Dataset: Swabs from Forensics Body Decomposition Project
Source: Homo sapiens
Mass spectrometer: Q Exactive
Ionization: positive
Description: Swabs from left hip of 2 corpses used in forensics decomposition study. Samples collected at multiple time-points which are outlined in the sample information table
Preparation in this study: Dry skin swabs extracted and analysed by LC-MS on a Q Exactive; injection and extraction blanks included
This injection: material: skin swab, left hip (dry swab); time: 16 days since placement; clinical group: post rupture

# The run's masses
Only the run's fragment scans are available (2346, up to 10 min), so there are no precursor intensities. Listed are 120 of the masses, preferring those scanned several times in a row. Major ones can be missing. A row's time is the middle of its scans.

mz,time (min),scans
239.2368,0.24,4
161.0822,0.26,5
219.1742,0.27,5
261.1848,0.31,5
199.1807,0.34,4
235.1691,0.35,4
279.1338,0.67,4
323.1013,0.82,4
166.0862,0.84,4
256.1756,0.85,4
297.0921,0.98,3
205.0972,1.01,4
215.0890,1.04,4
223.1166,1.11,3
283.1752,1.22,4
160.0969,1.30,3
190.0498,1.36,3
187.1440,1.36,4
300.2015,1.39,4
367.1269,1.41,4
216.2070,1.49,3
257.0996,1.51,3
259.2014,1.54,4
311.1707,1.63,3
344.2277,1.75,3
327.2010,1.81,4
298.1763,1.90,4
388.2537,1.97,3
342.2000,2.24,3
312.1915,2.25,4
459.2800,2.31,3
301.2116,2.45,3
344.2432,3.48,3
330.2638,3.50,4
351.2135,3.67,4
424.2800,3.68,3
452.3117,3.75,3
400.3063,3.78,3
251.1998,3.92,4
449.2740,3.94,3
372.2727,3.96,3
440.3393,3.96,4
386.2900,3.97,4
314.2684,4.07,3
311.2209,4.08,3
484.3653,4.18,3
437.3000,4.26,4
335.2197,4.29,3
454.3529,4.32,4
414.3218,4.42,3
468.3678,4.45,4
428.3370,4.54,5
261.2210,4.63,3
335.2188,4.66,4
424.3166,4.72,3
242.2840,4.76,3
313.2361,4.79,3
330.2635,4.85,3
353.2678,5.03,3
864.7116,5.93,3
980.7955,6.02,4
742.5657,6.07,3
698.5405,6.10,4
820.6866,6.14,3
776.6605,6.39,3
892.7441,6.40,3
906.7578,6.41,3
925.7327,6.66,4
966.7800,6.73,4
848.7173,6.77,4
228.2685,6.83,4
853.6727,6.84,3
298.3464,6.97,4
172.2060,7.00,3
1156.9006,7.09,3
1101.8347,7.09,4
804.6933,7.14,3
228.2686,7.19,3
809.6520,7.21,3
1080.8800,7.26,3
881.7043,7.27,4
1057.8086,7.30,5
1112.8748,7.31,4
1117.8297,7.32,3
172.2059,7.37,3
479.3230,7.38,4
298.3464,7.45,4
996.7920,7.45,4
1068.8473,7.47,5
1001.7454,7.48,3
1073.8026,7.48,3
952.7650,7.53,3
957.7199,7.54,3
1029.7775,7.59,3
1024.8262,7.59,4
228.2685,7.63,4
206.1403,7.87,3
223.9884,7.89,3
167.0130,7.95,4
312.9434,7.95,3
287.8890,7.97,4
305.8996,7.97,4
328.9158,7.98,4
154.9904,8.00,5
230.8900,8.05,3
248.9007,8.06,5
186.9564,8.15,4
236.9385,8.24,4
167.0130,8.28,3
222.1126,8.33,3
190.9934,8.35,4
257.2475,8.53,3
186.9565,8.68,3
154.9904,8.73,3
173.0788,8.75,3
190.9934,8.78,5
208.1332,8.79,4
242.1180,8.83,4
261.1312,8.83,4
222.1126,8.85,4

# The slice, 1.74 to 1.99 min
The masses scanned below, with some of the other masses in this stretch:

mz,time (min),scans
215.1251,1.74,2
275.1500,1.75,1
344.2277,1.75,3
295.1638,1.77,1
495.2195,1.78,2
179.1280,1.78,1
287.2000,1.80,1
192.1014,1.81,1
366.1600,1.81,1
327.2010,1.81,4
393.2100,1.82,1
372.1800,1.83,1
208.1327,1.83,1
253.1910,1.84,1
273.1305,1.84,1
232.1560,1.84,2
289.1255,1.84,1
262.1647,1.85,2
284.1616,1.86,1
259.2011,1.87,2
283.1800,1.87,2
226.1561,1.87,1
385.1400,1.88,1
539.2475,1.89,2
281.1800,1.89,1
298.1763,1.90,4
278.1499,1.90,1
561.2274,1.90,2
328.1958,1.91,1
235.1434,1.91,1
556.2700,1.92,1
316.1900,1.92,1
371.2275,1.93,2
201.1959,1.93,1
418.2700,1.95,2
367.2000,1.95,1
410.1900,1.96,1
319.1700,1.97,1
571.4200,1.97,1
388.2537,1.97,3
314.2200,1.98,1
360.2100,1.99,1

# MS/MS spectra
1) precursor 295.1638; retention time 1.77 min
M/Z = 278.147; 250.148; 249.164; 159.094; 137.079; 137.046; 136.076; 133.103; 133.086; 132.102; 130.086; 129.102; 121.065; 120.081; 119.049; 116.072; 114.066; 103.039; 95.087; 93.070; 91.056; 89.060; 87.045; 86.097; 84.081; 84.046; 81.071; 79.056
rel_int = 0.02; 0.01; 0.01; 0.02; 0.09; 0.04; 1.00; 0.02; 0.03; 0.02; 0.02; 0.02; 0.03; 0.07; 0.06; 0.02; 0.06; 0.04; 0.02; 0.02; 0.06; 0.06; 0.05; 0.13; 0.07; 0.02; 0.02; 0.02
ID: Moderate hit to H-Tyr-Leu-OH, CC(C)CC(NC(=O)C(N)Cc1ccc(O)cc1)C(=O)O; C15H22N2O4 as [M+H]+. The formula is firmer than the structure. The spectrum does not separate it from H-Tyr-Ile-OH (CCC(C)C(NC(=O)C(N)Cc1ccc(O)cc1)C(=O)O).

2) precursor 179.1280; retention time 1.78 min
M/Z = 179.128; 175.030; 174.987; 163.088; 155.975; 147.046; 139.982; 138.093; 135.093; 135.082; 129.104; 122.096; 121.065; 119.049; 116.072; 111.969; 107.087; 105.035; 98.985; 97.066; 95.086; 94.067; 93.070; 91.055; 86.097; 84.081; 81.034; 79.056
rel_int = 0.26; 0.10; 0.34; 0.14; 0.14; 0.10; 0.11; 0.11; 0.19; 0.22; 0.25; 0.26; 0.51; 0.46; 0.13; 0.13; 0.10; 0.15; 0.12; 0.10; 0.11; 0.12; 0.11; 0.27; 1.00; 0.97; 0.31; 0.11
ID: By mass alone: 122.096 C8H12N+, 86.097 C5H12N+, 84.081 C5H10N+. Often a marker: 86.097 (leucine or isoleucine immonium), 84.081 (lysine or pipecolate immonium); isomers are possible. No formula scored well. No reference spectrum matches.

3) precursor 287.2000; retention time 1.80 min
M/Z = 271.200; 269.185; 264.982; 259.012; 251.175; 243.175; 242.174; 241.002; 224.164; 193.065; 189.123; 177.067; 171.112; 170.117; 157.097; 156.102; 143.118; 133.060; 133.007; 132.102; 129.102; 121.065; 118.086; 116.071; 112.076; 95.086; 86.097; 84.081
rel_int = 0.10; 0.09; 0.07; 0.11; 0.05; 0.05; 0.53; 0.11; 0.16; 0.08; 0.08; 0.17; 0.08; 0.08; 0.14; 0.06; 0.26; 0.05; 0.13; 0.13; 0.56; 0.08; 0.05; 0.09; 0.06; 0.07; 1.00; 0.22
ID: By mass alone: 95.086 C7H11+, 86.097 C5H12N+, 84.081 C5H10N+. Often a marker: 86.097 (leucine or isoleucine immonium), 84.081 (lysine or pipecolate immonium); isomers are possible. No formula scored well. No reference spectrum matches.

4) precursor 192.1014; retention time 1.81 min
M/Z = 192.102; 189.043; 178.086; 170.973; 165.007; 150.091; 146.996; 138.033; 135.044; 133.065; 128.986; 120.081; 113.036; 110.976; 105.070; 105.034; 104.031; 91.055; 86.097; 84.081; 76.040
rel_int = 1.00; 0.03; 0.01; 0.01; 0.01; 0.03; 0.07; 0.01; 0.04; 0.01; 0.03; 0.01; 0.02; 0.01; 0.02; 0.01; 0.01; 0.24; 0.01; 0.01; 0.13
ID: Assigned product ions: 178.086 C10H12NO2+, 150.091 C9H12NO+, 135.044 C8H7O2+, 105.070 C8H9+, 91.055 C7H7+, 76.040 C2H6NO2+. The ion is C11H14NO2+.

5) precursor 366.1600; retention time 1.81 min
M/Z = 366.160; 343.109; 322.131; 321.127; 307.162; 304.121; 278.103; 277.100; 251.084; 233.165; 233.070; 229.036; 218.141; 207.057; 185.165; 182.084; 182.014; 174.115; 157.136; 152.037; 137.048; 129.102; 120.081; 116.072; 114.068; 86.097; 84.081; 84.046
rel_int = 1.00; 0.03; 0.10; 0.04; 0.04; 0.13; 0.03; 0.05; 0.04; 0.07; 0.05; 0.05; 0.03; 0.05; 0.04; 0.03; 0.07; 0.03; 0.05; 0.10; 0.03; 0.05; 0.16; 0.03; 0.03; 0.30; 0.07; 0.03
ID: By mass alone: 120.081 C8H10N+, 86.097 C5H12N+, 84.081 C5H10N+. Often a marker: 120.081 (phenylalanine immonium), 86.097 (leucine or isoleucine immonium), 84.081 (lysine or pipecolate immonium); isomers are possible. No formula scored well. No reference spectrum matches.

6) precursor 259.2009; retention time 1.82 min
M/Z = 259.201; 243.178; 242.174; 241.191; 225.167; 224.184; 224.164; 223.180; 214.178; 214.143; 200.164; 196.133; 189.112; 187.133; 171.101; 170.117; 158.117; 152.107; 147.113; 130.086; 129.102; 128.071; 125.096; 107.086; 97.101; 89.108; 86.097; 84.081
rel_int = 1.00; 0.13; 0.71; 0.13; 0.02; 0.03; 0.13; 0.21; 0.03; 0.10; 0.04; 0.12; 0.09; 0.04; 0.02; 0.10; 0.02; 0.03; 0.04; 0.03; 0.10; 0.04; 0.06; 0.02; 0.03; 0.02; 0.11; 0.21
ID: Fragment formulas: 242.174 C13H24NO3+, 84.081 C5H10N+. Likely formula C13H26N2O3 ([M+H]+, ion C13H27N2O3+).
Candidates for C13H26N2O3 [M+H]+, with the chance of each: NCCCCNC(=O)CCCCCCCC(=O)O (in silico) (0.18) | something else (0.82)

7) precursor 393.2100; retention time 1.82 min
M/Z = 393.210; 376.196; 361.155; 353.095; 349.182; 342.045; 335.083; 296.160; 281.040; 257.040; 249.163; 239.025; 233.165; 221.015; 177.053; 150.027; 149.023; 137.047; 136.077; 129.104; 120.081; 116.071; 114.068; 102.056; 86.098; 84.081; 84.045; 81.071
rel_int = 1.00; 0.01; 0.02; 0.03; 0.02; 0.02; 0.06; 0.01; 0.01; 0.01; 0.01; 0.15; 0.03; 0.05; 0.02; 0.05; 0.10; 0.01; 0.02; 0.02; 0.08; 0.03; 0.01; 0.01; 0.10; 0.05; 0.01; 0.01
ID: By mass alone: 120.081 C8H10N+, 116.071 C5H10NO2+, 84.081 C5H10N+. Often a marker: 120.081 (phenylalanine immonium), 84.081 (lysine or pipecolate immonium); isomers are possible. No formula scored well. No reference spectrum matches.

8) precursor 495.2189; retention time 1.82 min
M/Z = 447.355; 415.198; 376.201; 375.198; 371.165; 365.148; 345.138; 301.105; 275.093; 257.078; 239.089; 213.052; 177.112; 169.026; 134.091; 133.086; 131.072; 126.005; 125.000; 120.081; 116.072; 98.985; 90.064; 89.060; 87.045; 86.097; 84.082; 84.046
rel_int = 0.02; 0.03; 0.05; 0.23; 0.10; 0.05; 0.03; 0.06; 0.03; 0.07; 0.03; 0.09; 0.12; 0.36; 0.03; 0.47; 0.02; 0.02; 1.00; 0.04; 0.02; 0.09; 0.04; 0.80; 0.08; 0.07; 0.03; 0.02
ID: Likely formula C18H39O13P ([M+H]+, ion C18H40O13P+). Class: Organic phosphoric acids and derivatives.
Candidates for C18H39O13P [M+H]+, with the chance of each: O=P(O)(O)OCCOCCOCCOCCOCCOCCOCCOCCOCCO (in silico) (0.19) | tris[2-[2-(2-hydroxyethoxy)ethoxy]ethyl] phosphate, O=P(OCCOCCOCCO)(OCCOCCOCCO)OCCOCCOCCO (0.05) | something else (0.76)

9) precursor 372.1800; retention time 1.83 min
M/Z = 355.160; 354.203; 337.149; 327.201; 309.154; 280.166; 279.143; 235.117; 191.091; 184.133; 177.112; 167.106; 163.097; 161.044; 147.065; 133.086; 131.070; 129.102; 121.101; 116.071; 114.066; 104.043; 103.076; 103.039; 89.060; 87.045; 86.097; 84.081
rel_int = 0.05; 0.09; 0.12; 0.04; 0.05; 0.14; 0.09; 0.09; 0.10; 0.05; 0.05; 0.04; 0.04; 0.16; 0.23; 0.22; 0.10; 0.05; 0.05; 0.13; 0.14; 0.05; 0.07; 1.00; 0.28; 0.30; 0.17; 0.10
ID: Formula candidates: C21H26NO5+ 0.76. If C21H26NO5+: assigned product ions: 147.065 C6H11O4+, 103.039 C4H7O3+, 87.045 C4H7O2+. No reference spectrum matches.

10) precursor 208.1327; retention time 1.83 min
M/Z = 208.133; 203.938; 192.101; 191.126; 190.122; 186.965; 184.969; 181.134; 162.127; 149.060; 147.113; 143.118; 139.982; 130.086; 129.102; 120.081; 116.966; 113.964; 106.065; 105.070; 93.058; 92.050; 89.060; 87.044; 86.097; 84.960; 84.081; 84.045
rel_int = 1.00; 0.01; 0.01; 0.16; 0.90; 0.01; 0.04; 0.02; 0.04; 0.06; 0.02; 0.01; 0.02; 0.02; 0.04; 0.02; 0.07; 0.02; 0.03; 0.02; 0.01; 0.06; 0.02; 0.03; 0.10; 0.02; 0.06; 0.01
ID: Assigned product ions: 190.122 C12H16NO+, 92.050 C6H6N+, 86.097 C5H12N+, 84.081 C5H10N+. The ion is C12H18NO2+. Class: Pyridines and derivatives.

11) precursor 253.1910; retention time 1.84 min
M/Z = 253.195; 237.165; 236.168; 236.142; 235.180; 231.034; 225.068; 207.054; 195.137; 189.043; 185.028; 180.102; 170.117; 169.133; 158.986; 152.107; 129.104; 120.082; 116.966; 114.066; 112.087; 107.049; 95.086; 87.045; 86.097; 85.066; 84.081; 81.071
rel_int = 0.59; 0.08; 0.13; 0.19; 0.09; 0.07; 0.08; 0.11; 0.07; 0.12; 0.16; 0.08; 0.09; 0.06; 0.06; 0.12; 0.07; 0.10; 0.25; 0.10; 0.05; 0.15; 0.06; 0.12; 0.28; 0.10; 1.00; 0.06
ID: Formula candidates: C14H25N2O2+ 0.93. If right, neutral C14H24N2O2, [M+H]+. If C14H25N2O2+: peaks explained: 235.180 C14H23N2O+, 152.107 C9H14NO+, 107.049 C7H7O+, 87.045 C4H7O2+, 86.097 C5H12N+, 84.081 C5H10N+. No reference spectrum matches.

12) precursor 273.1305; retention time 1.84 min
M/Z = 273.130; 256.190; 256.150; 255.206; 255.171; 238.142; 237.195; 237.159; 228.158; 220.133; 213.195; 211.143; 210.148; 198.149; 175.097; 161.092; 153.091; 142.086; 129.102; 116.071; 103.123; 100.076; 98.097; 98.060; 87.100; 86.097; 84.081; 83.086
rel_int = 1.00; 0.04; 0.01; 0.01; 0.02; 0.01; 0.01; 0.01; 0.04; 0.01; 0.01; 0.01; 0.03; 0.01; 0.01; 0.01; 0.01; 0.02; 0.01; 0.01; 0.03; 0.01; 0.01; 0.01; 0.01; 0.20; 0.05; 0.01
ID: By mass alone: 98.097 C6H12N+, 98.060 C5H8NO+. No formula scored well. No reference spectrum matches.

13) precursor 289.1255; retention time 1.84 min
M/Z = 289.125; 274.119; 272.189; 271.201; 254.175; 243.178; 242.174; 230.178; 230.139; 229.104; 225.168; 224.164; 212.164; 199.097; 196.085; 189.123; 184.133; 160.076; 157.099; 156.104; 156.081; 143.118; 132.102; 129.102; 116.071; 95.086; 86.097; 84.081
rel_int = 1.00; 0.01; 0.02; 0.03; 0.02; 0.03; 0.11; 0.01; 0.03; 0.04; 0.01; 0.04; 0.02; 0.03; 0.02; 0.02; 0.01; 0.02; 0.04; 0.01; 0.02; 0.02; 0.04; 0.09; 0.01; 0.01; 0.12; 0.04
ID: Mass differences fit C2H4O2 to 229.104. By mass alone: 116.071 C5H10NO2+, 95.086 C7H11+, 86.097 C5H12N+, 84.081 C5H10N+. Often a marker: 86.097 (leucine or isoleucine immonium), 84.081 (lysine or pipecolate immonium); isomers are possible. No formula scored well. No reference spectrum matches.

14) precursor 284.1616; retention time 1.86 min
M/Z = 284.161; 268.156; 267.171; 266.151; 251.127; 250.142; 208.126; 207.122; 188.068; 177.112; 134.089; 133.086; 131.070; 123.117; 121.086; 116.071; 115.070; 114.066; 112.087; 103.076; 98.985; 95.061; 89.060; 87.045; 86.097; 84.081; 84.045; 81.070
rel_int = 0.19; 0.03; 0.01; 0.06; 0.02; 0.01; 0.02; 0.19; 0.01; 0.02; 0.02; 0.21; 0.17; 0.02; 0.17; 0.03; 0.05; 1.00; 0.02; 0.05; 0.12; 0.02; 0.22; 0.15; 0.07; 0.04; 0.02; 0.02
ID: By mass alone: 121.086 C5H13O3+, 89.060 C4H9O2+, 87.045 C4H7O2+, 86.097 C5H12N+. Often a marker: 89.060 (polyethylene glycol unit); isomers are possible. Formula candidates: C13H22N3O4+ 0.39. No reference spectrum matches.

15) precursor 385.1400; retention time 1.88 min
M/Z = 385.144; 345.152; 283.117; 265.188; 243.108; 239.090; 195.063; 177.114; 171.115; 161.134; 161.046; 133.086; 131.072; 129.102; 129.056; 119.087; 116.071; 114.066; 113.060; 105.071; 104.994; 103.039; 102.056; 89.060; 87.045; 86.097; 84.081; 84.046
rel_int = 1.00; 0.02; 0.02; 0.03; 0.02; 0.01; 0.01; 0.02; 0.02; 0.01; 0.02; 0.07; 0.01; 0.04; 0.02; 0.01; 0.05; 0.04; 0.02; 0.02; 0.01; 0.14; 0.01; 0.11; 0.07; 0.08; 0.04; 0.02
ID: By mass alone: 116.071 C5H10NO2+, 103.039 C4H7O3+, 89.060 C4H9O2+, 87.045 C4H7O2+, 86.097 C5H12N+. Often a marker: 89.060 (polyethylene glycol unit), 86.097 (leucine or isoleucine immonium); isomers are possible. No formula scored well. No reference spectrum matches.

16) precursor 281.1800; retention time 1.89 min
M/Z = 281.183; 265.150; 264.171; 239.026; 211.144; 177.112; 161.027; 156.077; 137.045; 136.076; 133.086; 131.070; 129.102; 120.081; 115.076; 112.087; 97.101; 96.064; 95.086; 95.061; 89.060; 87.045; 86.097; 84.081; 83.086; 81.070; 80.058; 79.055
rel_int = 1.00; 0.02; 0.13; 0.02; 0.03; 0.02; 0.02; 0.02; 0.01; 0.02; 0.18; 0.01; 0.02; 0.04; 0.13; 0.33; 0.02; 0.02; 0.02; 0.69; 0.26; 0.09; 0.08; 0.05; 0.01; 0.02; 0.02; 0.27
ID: By mass alone: 95.061 C5H7N2+, 89.060 C4H9O2+, 86.097 C5H12N+, 84.081 C5H10N+, 79.055 C6H7+. Often a marker: 89.060 (polyethylene glycol unit); isomers are possible. No formula scored well. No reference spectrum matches.

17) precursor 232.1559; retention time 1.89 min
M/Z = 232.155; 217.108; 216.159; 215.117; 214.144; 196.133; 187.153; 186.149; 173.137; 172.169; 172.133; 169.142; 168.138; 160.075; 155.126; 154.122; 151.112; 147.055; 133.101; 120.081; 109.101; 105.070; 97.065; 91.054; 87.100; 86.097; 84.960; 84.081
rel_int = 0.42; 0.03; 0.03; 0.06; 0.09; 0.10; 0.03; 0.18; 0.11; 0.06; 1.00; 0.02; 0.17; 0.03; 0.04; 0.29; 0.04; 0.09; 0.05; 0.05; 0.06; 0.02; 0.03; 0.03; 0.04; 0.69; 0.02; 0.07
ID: By mass alone: 109.101 C8H13+, 86.097 C5H12N+, 84.081 C5H10N+. Often a marker: 86.097 (leucine or isoleucine immonium); isomers are possible. No formula scored well. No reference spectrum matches.

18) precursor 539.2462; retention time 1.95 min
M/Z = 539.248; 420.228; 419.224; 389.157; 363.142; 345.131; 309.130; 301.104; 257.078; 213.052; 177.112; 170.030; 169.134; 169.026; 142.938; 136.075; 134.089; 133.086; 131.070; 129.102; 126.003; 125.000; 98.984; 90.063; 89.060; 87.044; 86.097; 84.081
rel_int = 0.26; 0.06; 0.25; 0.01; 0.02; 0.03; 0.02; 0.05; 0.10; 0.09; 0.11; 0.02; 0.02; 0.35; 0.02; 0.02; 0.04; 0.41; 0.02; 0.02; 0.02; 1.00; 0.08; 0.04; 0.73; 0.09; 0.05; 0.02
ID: Fragment formulas: 257.078 C8H18O7P+, 177.112 C8H17O4+, 169.026 C4H10O5P+, 133.086 C6H13O3+, 125.000 C2H6O4P+, 89.060 C4H9O2+. Likely formula C20H43O14P ([M+H]+, ion C20H44O14P+).
Candidates for C20H43O14P [M+H]+, with the chance of each: O=P(O)(O)OCCOCCOCCOCCOCCOCCOCCOCCOCCOCCO (in silico) (0.09) | O=P(O)(OCCOCCOCCOCCOCCO)OCCOCCOCCOCCOCCO (in silico) (0.08) | something else (0.83)

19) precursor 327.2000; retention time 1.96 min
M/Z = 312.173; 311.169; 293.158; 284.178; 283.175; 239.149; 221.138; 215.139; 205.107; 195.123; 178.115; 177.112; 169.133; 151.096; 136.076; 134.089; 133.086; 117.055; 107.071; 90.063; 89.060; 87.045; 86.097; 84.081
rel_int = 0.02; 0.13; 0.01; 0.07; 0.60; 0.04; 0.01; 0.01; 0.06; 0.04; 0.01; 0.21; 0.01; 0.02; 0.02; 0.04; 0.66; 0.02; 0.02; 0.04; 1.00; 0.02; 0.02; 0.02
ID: heptaethylene glycol, OCCOCCOCCOCCOCCOCCOCCO; C14H30O8, [M+H]+. No standard was run. Class: Organooxygen compounds.
Candidates for C14H30O8 [M+H]+, with the chance of each: heptaethylene glycol, OCCOCCOCCOCCOCCOCCOCCO (0.96) | something else (0.04)

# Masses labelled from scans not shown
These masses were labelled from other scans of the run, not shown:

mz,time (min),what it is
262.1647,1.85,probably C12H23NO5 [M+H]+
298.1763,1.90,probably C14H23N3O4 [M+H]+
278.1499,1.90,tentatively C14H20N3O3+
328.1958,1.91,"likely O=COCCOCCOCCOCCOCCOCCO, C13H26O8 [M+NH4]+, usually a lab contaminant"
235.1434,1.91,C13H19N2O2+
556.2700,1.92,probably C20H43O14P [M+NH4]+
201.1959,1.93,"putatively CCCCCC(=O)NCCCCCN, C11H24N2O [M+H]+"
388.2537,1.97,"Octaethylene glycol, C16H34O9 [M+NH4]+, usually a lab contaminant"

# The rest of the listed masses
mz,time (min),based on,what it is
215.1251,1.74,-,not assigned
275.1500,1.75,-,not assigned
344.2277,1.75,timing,"probably [M+NH4]+ of the molecule that gives 327.2010 (heptaethylene glycol), usually a lab contaminant"
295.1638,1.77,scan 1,"tentatively H-Tyr-Leu-OH or an isomer, C15H22N2O4 [M+H]+"
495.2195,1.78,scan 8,probably C18H39O13P [M+H]+
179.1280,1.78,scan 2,not assigned
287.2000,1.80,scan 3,not assigned
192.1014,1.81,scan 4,C11H14NO2+
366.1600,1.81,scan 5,not assigned
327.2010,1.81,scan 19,"heptaethylene glycol, C14H30O8 [M+H]+, usually a lab contaminant"
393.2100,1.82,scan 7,not assigned
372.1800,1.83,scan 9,not assigned
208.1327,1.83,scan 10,C12H18NO2+
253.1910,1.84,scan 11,not assigned
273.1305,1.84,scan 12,not assigned
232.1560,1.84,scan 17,not assigned
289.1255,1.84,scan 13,not assigned
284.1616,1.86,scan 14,not assigned
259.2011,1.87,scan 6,probably C13H26N2O3 [M+H]+
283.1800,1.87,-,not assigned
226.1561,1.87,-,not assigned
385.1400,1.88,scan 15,not assigned
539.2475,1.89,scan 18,probably C20H43O14P [M+H]+
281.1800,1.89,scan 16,not assigned
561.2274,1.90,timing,probably [M+Na]+ of the molecule that gives 539.2475 (C20H43O14P)
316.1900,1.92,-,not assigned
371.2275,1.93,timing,"probably [M+H]+ of the molecule that gives 388.2537 (Octaethylene glycol), usually a lab contaminant"
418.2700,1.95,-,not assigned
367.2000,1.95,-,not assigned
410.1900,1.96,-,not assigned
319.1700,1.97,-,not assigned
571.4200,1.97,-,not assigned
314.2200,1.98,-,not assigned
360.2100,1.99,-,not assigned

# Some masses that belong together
- At 1.81 min, 2 masses probably come from one molecule, heptaethylene glycol (C14H30O8), usually a lab contaminant: 327.2010 [M+H]+ and 344.2277 [M+NH4]+.
- At 1.89 min, 2 masses probably come from one molecule, C20H43O14P: 539.2475 [M+H]+ and 561.2274 [M+Na]+.
- At 1.97 min, 2 masses probably come from one molecule, Octaethylene glycol (C16H34O9), usually a lab contaminant: 388.2537 [M+NH4]+ and 371.2275 [M+H]+.